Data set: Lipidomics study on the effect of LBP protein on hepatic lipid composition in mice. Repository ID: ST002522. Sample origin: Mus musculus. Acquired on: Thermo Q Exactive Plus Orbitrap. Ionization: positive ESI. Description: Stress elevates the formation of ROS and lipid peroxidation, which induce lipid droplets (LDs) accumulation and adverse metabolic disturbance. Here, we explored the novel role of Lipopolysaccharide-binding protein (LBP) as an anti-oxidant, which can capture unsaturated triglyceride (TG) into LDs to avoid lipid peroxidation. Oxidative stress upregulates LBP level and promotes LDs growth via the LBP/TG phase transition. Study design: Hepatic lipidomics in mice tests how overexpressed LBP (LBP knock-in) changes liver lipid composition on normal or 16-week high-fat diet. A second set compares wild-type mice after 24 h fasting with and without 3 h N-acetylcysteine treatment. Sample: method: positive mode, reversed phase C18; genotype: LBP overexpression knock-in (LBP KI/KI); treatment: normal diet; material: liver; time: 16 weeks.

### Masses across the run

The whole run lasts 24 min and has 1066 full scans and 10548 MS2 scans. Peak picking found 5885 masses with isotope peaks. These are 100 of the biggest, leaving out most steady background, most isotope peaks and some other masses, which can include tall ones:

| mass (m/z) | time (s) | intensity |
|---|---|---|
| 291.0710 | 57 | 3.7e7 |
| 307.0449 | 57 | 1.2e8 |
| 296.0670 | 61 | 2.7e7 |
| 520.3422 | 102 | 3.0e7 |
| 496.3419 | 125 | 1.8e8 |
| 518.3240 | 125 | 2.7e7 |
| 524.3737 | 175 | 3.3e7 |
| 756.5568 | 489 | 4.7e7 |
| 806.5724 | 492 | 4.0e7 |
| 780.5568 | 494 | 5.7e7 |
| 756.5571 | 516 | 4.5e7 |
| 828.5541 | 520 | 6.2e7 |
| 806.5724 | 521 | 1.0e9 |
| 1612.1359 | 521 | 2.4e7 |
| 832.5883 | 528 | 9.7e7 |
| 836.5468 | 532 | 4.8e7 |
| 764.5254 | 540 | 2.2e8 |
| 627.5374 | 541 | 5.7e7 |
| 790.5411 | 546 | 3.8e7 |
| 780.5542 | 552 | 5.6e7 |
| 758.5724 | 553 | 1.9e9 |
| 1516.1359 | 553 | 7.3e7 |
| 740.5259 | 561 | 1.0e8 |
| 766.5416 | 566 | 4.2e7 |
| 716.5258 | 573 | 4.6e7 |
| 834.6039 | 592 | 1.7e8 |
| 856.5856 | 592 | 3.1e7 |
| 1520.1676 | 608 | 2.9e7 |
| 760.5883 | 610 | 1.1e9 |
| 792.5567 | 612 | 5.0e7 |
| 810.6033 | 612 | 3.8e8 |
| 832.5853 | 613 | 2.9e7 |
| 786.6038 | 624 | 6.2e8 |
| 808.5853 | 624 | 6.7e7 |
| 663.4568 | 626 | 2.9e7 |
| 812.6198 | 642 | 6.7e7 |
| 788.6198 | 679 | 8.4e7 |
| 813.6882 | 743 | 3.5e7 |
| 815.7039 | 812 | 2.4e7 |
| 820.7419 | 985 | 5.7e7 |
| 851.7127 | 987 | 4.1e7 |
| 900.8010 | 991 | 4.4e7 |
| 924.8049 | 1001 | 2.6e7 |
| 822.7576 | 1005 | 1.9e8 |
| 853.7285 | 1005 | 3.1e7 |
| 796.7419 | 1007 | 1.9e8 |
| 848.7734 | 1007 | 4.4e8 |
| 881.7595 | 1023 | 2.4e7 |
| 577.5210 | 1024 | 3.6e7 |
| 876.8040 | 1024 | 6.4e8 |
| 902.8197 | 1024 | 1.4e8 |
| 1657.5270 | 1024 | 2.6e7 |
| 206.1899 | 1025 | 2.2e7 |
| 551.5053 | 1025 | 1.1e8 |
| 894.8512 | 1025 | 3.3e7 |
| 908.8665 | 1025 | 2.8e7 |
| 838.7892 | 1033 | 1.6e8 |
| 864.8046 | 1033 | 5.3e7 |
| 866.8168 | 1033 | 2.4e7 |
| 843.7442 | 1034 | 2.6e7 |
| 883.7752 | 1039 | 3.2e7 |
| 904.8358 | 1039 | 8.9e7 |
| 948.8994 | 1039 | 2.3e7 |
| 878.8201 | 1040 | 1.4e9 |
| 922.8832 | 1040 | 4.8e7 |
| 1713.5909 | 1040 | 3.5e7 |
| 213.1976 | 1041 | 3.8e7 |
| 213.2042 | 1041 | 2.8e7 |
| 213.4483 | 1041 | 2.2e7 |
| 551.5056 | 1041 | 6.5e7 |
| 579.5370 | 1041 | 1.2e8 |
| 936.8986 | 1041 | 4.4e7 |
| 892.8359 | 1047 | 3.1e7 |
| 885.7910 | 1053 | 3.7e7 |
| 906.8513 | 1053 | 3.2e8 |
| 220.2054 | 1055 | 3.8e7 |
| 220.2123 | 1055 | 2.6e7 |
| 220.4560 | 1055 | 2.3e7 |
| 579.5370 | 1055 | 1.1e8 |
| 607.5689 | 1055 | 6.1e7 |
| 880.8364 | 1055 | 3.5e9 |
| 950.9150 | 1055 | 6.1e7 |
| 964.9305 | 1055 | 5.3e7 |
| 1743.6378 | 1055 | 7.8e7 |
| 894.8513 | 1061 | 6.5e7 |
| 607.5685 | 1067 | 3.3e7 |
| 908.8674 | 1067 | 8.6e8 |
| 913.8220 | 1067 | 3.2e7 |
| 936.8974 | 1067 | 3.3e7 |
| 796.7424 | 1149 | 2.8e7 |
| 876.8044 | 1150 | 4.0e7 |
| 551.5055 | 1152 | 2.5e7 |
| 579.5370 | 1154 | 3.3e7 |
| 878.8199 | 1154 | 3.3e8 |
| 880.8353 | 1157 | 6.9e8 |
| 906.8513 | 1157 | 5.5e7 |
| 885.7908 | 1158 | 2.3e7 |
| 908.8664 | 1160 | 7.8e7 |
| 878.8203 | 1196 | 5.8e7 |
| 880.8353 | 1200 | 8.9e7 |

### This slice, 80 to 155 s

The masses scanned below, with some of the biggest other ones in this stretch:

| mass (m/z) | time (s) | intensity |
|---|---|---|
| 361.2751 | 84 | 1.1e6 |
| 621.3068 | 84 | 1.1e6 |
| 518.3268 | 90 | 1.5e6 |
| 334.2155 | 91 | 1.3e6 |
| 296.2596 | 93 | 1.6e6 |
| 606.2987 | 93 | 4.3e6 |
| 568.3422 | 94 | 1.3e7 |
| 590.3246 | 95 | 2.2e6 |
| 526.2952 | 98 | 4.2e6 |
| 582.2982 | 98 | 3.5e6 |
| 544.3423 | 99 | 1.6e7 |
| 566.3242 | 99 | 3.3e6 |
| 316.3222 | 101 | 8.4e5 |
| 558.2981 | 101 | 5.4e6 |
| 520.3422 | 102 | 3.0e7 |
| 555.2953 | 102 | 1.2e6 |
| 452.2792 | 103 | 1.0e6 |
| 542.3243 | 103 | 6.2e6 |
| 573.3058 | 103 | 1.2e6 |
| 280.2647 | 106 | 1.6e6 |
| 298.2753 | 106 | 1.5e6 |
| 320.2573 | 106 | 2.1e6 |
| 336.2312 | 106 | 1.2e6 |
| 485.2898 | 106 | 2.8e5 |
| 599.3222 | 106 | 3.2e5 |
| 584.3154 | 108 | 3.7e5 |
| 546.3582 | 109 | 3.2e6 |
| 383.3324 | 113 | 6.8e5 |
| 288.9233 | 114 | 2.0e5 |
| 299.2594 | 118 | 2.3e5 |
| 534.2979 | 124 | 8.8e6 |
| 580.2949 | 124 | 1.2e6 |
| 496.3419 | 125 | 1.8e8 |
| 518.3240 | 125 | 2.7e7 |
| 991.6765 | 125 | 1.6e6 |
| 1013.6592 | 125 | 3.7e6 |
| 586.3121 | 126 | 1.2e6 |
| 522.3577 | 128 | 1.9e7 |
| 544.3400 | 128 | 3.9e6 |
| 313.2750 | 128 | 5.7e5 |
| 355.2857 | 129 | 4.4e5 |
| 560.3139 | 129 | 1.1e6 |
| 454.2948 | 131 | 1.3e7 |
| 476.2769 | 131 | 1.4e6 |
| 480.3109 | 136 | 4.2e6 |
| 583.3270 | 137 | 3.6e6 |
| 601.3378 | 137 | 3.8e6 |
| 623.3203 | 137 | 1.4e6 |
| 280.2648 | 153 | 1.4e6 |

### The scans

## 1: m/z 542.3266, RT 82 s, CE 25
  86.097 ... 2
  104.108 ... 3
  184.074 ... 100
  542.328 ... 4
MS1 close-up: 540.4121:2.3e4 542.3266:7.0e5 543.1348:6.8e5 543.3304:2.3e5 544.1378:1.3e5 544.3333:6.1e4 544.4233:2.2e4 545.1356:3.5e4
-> Lipid: LPC 20:5 (C28H48NO7P, [M+H]+). Double-bond position and branching are not determined.
Peak assignments: 184.074 C5H15NO4P+; 542.328 C28H49NO7P+ precursor

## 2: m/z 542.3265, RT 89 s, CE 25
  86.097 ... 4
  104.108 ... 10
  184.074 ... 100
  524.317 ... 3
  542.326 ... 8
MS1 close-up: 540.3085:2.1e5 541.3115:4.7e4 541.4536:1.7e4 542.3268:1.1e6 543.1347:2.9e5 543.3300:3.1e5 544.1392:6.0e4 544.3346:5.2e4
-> [M+H]+ of LPC 20:5, C28H48NO7P (rule-based lipid annotation).
Peak assignments: 104.108 C5H14NO+; 184.074 C5H15NO4P+; 542.326 C28H49NO7P+ precursor

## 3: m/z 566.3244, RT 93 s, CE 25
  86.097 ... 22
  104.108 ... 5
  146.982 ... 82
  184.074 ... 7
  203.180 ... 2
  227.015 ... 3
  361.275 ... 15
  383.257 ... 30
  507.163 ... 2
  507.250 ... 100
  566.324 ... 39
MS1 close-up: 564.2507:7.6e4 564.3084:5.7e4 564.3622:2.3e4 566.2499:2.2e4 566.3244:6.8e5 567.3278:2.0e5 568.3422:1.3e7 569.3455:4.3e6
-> Ion formula C28H50NNaO7P+; adduct and structure open.

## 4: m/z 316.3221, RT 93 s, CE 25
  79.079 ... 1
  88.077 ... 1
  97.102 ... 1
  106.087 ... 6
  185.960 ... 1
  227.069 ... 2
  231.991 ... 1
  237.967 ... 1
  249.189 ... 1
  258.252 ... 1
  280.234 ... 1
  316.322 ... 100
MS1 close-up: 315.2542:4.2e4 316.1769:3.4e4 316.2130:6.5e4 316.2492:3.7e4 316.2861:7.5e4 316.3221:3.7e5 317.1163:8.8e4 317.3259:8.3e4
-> Ion formula C19H42NO2+; adduct and structure open. A better scan would help confirm this. Confidence 0.90.
Peak assignments: 97.102 C7H13+; 316.322 C19H42NO2+ precursor

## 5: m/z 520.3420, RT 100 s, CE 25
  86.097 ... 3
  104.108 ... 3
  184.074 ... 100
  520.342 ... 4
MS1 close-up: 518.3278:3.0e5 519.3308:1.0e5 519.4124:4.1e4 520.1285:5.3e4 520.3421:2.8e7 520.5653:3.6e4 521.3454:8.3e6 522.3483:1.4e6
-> Fragments are those of a lysophosphatidylcholine. Mass fits LPC 18:2, C26H50NO7P, as [M+H]+. The chain is known only by its carbons and double bonds.
Peak assignments: 184.074 C5H15NO4P+; 520.342 C26H51NO7P+ precursor

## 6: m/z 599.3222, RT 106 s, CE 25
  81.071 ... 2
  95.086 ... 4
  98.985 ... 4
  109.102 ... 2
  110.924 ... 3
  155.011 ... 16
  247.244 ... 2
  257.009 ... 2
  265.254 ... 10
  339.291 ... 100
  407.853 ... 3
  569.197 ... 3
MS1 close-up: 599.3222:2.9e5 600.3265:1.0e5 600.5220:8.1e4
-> Ion formula C27H52O12P+; adduct and structure open.

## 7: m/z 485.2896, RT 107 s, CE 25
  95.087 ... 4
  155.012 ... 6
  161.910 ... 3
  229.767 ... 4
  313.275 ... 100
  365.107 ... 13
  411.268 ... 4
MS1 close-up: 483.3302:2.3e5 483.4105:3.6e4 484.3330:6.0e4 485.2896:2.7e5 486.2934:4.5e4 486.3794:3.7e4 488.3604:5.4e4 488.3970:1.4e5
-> Tentative composition C22H46O9P+.

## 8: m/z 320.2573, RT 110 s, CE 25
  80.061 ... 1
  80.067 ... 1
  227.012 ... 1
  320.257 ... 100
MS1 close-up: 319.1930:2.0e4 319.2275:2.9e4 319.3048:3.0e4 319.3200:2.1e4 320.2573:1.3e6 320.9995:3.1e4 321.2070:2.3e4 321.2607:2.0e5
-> Ion formula C18H35NNaO2+; adduct and structure open. Another ion of the same compound would help confirm this.

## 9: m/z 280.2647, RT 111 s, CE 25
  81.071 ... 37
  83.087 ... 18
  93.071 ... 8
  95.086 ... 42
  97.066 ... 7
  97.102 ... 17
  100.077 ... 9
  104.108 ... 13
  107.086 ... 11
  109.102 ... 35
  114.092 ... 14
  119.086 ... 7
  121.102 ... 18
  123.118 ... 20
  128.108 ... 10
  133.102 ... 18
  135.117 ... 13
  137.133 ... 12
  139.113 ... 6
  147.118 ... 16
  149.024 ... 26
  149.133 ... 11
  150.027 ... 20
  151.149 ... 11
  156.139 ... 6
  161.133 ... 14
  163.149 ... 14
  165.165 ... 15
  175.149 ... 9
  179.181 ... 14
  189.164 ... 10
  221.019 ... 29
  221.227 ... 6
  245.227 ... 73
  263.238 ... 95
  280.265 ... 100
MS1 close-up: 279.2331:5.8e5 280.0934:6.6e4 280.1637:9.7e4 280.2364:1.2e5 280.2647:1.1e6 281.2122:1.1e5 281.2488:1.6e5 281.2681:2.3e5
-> Ion formula C18H34NO+; adduct and structure open. Confidence 1.00.
Peak assignments: 81.071 C6H9+ (loss of C12H25NO); 83.087 C6H11+ (loss of C12H23NO); 93.071 C7H9+ (loss of C11H25NO); 95.086 C7H11+ (loss of C11H23NO); 97.066 C6H9O+ (loss of C12H25N); 97.102 C7H13+ (loss of C11H21NO); 100.077 C5H10NO+ (loss of C13H24); 104.108 C5H14NO+ (loss of C13H20); 107.086 C8H11+ (loss of C10H23NO); 109.102 C8H13+ (loss of C10H21NO); 114.092 C6H12NO+ (loss of C12H22); 119.086 C9H11+; 121.102 C9H13+ (loss of C9H21NO); 123.118 C9H15+ (loss of C9H19NO); 128.108 C7H14NO+ (loss of C11H20); 133.102 C10H13+; 135.117 C10H15+ (loss of C8H19NO); 137.133 C10H17+ (loss of C8H17NO); 139.113 C9H15O+ (loss of C9H19N); 147.118 C11H15+; 149.133 C11H17+ (loss of C7H17NO); 151.149 C11H19+ (loss of C7H15NO); 156.139 C9H18NO+ (loss of C9H16); 163.149 C12H19+ (loss of C6H15NO); 165.165 C12H21+ (loss of C6H13NO); 179.181 C13H23+ (loss of C5H11NO); 221.227 C16H29+ (loss of C2H5NO); 280.265 C18H34NO+ precursor

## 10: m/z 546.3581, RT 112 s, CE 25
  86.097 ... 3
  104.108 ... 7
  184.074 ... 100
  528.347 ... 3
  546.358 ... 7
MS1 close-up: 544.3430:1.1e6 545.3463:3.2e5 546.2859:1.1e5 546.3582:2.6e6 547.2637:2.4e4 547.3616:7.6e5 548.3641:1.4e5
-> Fragments are those of a lysophosphatidylcholine. Mass fits LPC 20:3, C28H52NO7P, as [M+H]+. Double-bond position and branching are not determined.
Peak assignments: 104.108 C5H14NO+; 184.074 C5H15NO4P+; 546.358 C28H53NO7P+ precursor

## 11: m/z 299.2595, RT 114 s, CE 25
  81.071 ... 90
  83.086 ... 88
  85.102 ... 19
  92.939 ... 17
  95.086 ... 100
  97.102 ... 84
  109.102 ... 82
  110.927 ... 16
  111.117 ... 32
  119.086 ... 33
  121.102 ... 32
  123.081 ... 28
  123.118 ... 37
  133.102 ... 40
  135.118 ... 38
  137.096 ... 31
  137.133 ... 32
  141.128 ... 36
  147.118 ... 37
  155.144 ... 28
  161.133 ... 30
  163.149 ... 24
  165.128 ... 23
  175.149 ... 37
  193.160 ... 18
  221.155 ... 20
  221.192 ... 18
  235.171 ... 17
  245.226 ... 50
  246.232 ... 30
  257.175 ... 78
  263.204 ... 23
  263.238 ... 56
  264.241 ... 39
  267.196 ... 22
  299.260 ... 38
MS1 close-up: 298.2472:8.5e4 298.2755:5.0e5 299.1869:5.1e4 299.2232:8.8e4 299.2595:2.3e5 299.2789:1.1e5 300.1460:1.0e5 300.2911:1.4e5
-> Likely formula C18H34O3 ([M+H]+, ion C18H35O3+). Confidence 0.77. The spectrum may be mixed.
Ranked candidates for C18H34O3 [M+H]+: FA 18:1+1O, CCCCCCCCC1OC1CCCCCCCC(=O)O (0.22); 10-Oxooctadecanoic acid, CCCCCCCCC(=O)CCCCCCCCC(=O)O (0.05); 12-Oxooctadecanoic acid, CCCCCCC(=O)CCCCCCCCCCC(=O)O (0.04); none of these (0.69)
Peak assignments: 81.071 C6H9+; 83.086 C6H11+; 85.102 C6H13+; 95.086 C7H11+; 97.102 C7H13+; 109.102 C8H13+ (loss of C10H22O3); 111.117 C8H15+ (loss of C10H20O3); 119.086 C9H11+; 121.102 C9H13+; 123.081 C8H11O+; 123.118 C9H15+ (loss of C9H20O3); 133.102 C10H13+; 135.118 C10H15+; 137.096 C9H13O+; 137.133 C10H17+ (loss of C8H18O3); 141.128 C9H17O+ (loss of C9H18O2); 147.118 C11H15+; 155.144 C10H19O+ (loss of C8H16O2); 161.133 C12H17+; 163.149 C12H19+; 221.192 C15H25O+; 299.260 C18H35O3+ precursor

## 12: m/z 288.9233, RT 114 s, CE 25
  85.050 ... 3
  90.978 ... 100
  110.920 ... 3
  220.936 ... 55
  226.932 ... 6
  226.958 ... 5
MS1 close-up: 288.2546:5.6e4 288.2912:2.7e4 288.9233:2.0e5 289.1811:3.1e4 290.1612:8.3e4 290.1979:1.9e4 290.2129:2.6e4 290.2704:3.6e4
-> Reads as inorganic or metal-containing ion. Confidence 0.65.

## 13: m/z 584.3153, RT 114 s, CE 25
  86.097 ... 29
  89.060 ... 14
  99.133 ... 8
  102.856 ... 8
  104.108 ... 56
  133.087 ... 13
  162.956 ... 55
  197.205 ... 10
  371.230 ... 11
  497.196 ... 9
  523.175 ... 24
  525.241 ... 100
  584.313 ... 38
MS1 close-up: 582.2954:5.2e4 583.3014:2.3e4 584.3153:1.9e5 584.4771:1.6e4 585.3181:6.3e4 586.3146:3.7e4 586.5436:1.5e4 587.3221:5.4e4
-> Elutes with scan 10, and together they fit one molecule, C28H52NO7P, as [M+H]+ there and [M+K]+ here. Going by this scan only: Small ions: 133.087 C6H13O3+, 104.108 C5H14NO+, 89.060 C4H9O2+, 86.097 C5H12N+. Ranked ion formulas (unconfirmed): C28H52KNO7P+ 0.10.

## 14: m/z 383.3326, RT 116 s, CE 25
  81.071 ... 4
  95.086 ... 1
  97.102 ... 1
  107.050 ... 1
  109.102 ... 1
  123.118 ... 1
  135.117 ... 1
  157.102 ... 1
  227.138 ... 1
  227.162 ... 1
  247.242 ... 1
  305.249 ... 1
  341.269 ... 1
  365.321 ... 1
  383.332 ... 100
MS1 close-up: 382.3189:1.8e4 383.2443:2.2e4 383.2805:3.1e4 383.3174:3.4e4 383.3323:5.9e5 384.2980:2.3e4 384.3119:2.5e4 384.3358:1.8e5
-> Likely formula C27H42O ([M+H]+, ion C27H43O+). Confidence 0.78. Likely class: Steroids and steroid derivatives.
Ranked candidates: 3,5-cholestadien-7-one, CC(C)CCCC(C)C1CCC2C3C(=O)C=C4C=CCCC4(C)C3CCC12C as [M+H]+ (0.51); CC(C)CCCC(C)C1CCC2C3=CC=C4CC(=O)CCC4(C)C3CCC21C as [M+H]+ (0.13); 7-Oxocholesterol, CC(C)CCCC(C)C1CCC2C3C(=O)C=C4CC(O)CCC4(C)C3CCC12C as [M+H-H2O]+ (0.04); CC(C)CCCC(C)C1CCC2C3C(C=O)=C4C=CCCC4(C)C3CCC12C as [M+H]+ (0.04); none of these (0.28)
Peak assignments: 81.071 C6H9+; 95.086 C7H11+; 97.102 C7H13+; 107.050 C7H7O+; 109.102 C8H13+; 123.118 C9H15+; 135.117 C10H15+; 157.102 C12H13+; 383.332 C27H43O+ precursor

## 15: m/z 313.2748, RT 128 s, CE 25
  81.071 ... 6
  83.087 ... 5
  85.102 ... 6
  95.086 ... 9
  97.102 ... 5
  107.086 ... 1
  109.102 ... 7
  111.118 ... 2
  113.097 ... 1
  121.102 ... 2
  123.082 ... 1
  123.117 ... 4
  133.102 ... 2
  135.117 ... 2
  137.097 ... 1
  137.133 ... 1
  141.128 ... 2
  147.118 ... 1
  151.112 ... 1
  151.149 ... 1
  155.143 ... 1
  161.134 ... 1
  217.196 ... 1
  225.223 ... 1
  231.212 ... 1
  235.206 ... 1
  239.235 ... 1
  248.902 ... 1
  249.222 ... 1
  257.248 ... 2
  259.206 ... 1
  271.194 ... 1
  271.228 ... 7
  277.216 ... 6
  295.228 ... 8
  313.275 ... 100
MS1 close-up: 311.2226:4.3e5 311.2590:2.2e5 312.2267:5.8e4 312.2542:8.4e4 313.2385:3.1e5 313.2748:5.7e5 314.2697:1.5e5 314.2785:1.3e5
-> Ion formula C19H37O3+; adduct and structure open. Possibly formed in the source. Confidence 0.99.
Peak assignments: 81.071 C6H9+; 83.087 C6H11+; 85.102 C6H13+; 95.086 C7H11+; 97.102 C7H13+; 107.086 C8H11+; 109.102 C8H13+; 111.118 C8H15+; 113.097 C7H13O+; 121.102 C9H13+; 123.082 C8H11O+; 123.117 C9H15+ (loss of C10H22O3); 133.102 C10H13+; 135.117 C10H15+; 137.097 C9H13O+; 137.133 C10H17+ (loss of C9H20O3); 141.128 C9H17O+ (loss of C10H20O2); 147.118 C11H15+; 151.112 C10H15O+; 151.149 C11H19+ (loss of C8H18O3); 161.134 C12H17+; 217.196 C16H25+; 225.223 C15H29O+ (loss of C4H8O2); 231.212 C17H27+; 313.275 C19H37O3+ precursor

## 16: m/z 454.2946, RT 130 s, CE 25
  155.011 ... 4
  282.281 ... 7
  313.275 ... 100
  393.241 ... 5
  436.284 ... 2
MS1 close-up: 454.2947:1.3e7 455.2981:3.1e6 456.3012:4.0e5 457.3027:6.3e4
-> LPE 16:0, C21H44NO7P, [M+H]+; lysophosphatidylethanolamine by its class-specific fragments. The spectrum gives chain length, not branching or attachment site.
Peak assignments: 155.011 C3H8O5P+; 282.281 C18H36NO+ (loss of C3H9O6P)

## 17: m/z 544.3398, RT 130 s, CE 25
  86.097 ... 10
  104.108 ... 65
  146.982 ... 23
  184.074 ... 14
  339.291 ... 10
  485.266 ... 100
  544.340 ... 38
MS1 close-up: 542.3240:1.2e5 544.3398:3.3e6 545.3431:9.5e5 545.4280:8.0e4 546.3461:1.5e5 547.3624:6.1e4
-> Ion formula C26H52NNaO7P+; adduct and structure open. Confidence 1.00. Likely class: Glycerophospholipids.
Peak assignments: 86.097 C5H12N+; 104.108 C5H14NO+; 146.982 C2H5NaO4P+; 485.266 C23H43NaO7P+ (loss of C3H9N); 544.340 C26H52NNaO7P+ precursor

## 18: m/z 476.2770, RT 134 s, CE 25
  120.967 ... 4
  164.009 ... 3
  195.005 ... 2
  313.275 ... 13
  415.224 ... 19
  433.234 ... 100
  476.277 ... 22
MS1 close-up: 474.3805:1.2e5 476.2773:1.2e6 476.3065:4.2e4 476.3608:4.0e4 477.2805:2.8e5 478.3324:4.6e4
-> Comes out with scan 16, and together they fit one molecule, C21H44NO7P, as [M+H]+ there and [M+Na]+ here. Lipid LPE 16:0 (C21H44NO7P, [M+Na]+), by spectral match. Class: lysophosphatidylethanolamine.
Peak assignments: 164.009 C2H8NNaO4P+; 195.005 C3H9NaO6P+; 415.224 C19H37NaO6P+ (loss of C2H7NO); 433.234 C19H39NaO7P+ (loss of C2H5N); 476.277 C21H44NNaO7P+ precursor

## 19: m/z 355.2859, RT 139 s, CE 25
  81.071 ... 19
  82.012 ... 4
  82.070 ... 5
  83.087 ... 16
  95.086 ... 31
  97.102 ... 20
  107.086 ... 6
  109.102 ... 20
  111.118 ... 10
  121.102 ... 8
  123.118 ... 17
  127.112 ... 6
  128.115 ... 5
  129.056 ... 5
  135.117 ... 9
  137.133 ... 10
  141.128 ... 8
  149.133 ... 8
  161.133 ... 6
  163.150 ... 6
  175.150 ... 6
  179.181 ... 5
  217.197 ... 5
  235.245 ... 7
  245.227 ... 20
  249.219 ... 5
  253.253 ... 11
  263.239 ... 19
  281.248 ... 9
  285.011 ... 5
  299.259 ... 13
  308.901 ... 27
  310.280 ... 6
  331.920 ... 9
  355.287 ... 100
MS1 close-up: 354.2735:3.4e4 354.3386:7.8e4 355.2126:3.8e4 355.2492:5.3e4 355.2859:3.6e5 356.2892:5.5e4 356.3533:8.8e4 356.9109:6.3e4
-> Ion formula C21H39O4+; adduct and structure open. Confidence 0.99.
Peak assignments: 81.071 C6H9+; 83.087 C6H11+; 95.086 C7H11+; 97.102 C7H13+; 107.086 C8H11+; 109.102 C8H13+; 111.118 C8H15+; 121.102 C9H13+; 123.118 C9H15+; 127.112 C8H15O+; 129.056 C6H9O3+; 135.117 C10H15+; 137.133 C10H17+; 141.128 C9H17O+; 149.133 C11H17+; 161.133 C12H17+; 163.150 C12H19+ (loss of C9H20O4); 175.150 C13H19+; 179.181 C13H23+ (loss of C8H16O4); 245.227 C18H29+; 263.239 C18H31O+ (loss of C3H8O3); 299.259 C18H35O3+ (loss of C3H4O); 355.287 C21H39O4+ precursor

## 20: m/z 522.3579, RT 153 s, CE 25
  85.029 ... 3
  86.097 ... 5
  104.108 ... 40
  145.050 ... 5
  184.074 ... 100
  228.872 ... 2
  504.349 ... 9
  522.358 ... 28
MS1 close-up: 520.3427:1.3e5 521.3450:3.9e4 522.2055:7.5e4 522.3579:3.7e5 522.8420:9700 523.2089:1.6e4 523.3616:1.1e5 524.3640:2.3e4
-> This mass peaks at the same time as that of scan 17, and the two masses fit one molecule, C26H52NO7P, as [M+Na]+ there and [M+H]+ here. lysophosphatidylcholine; LPC 18:1; C26H52NO7P; [M+H]+. The chain is known only by its carbons and double bonds.
Peak assignments: 86.097 C5H12N+; 104.108 C5H14NO+; 145.050 C6H9O4+; 184.074 C5H15NO4P+; 504.349 C26H51NO6P+ (loss of H2O); 522.358 C26H53NO7P+ precursor

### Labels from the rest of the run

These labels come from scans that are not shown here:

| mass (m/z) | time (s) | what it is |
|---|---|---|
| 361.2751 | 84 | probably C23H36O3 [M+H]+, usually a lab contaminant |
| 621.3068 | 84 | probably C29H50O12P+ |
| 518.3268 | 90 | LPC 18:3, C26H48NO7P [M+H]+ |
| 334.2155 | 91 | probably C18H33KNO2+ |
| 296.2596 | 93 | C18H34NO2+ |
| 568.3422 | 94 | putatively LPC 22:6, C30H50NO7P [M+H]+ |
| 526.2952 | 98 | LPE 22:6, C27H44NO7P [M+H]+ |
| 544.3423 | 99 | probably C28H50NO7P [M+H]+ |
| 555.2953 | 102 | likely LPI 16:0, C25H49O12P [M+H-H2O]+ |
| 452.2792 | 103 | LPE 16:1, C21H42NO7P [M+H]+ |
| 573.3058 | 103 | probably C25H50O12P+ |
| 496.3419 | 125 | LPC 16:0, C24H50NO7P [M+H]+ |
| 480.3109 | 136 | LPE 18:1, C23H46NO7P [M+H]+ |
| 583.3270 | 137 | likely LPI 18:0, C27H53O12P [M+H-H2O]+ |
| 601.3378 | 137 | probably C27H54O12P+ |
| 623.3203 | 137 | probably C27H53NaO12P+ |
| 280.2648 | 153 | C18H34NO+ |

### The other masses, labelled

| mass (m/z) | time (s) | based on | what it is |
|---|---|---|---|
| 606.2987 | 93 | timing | probably [M+K]+ of the molecule that gives 568.3422 (putatively LPC 22:6) |
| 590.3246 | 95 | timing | probably [M+Na]+ of the molecule that gives 568.3422 (putatively LPC 22:6) |
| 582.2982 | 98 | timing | probably [M+K]+ of the molecule that gives 544.3423 (C28H50NO7P) |
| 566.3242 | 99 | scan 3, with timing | probably [M+Na]+ of the molecule that gives 544.3423 (C28H50NO7P) |
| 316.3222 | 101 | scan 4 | probably C19H42NO2+ |
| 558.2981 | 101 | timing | probably [M+K]+ of the molecule that gives 520.3422 (LPC 18:2) |
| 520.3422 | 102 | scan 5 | LPC 18:2, C26H50NO7P [M+H]+ |
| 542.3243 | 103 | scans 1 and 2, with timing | LPC 20:5, C28H48NO7P [M+H]+, though it may just be [M+Na]+ of the molecule that gives 520.3422 (LPC 18:2) |
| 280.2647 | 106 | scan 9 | C18H34NO+ |
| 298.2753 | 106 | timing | probably [M+H]+ of the molecule that gives 320.2573 (C18H35NO2) |
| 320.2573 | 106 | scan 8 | probably C18H35NNaO2+, which with 298.2753 and 336.2312 fits [M+Na]+ of C18H35NO2 |
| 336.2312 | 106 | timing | probably [M+K]+ of the molecule that gives 320.2573 (C18H35NO2) |
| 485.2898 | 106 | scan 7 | tentatively C22H46O9P+ |
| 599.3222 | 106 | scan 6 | probably C27H52O12P+ |
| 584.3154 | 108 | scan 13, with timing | probably [M+K]+ of the molecule that gives 546.3582 (LPC 20:3) |
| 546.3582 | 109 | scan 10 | LPC 20:3, C28H52NO7P [M+H]+ |
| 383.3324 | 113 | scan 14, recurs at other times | probably C27H42O [M+H]+ (perhaps background, or a peak's tail) |
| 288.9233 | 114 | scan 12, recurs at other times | probably an inorganic or metal-containing ion (perhaps background, or a peak's tail) |
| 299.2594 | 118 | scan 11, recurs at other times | probably C18H34O3 [M+H]+ (the spectrum may be mixed) (perhaps background, or a peak's tail) |
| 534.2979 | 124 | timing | probably [M+K]+ of the molecule that gives 496.3419 (LPC 16:0) |
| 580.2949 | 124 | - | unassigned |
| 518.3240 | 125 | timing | probably [M+Na]+ of the molecule that gives 496.3419 (LPC 16:0) |
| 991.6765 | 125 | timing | probably [2M+H]+ of the molecule that gives 496.3419 (LPC 16:0) |
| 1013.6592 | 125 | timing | probably [2M+Na]+ of the molecule that gives 496.3419 (LPC 16:0) |
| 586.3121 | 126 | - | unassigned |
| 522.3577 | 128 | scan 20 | LPC 18:1, C26H52NO7P [M+H]+ |
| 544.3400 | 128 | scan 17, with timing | probably [M+Na]+ of the molecule that gives 522.3577 (LPC 18:1) |
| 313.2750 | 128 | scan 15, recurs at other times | C19H37O3+ (perhaps background, or a peak's tail) |
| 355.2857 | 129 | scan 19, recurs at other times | C21H39O4+ (perhaps background, or a peak's tail) |
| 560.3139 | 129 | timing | probably [M+K]+ of the molecule that gives 522.3577 (LPC 18:1) |
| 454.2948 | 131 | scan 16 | LPE 16:0, C21H44NO7P [M+H]+ |
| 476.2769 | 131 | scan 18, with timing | probably [M+Na]+ of the molecule that gives 454.2948 (LPE 16:0) |

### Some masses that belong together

- At 94 s, 3 masses probably come from one molecule, putatively LPC 22:6 (C30H50NO7P): 568.3422 [M+H]+, 590.3246 [M+Na]+ and 606.2987 [M+K]+.
- At 99 s, 3 masses probably come from one molecule, C28H50NO7P: 544.3423 [M+H]+, 566.3242 [M+Na]+ and 582.2982 [M+K]+.
- At 102 s, 2 masses probably come from one molecule, LPC 18:2 (C26H50NO7P): 520.3422 [M+H]+ and 558.2981 [M+K]+.
- At 106 s, 3 masses probably come from one molecule, C18H35NO2: 320.2573 [M+Na]+, 298.2753 [M+H]+ and 336.2312 [M+K]+.
- At 109 s, 2 masses probably come from one molecule, LPC 20:3 (C28H52NO7P): 546.3582 [M+H]+ and 584.3154 [M+K]+.
- At 125 s, 5 masses probably come from one molecule, LPC 16:0 (C24H50NO7P): 496.3419 [M+H]+, 518.3240 [M+Na]+, 534.2979 [M+K]+, 991.6765 [2M+H]+ and 1013.6592 [2M+Na]+.
- At 128 s, 3 masses probably come from one molecule, LPC 18:1 (C26H52NO7P): 522.3577 [M+H]+, 544.3400 [M+Na]+ and 560.3139 [M+K]+.
- At 131 s, 2 masses probably come from one molecule, LPE 16:0 (C21H44NO7P): 454.2948 [M+H]+ and 476.2769 [M+Na]+.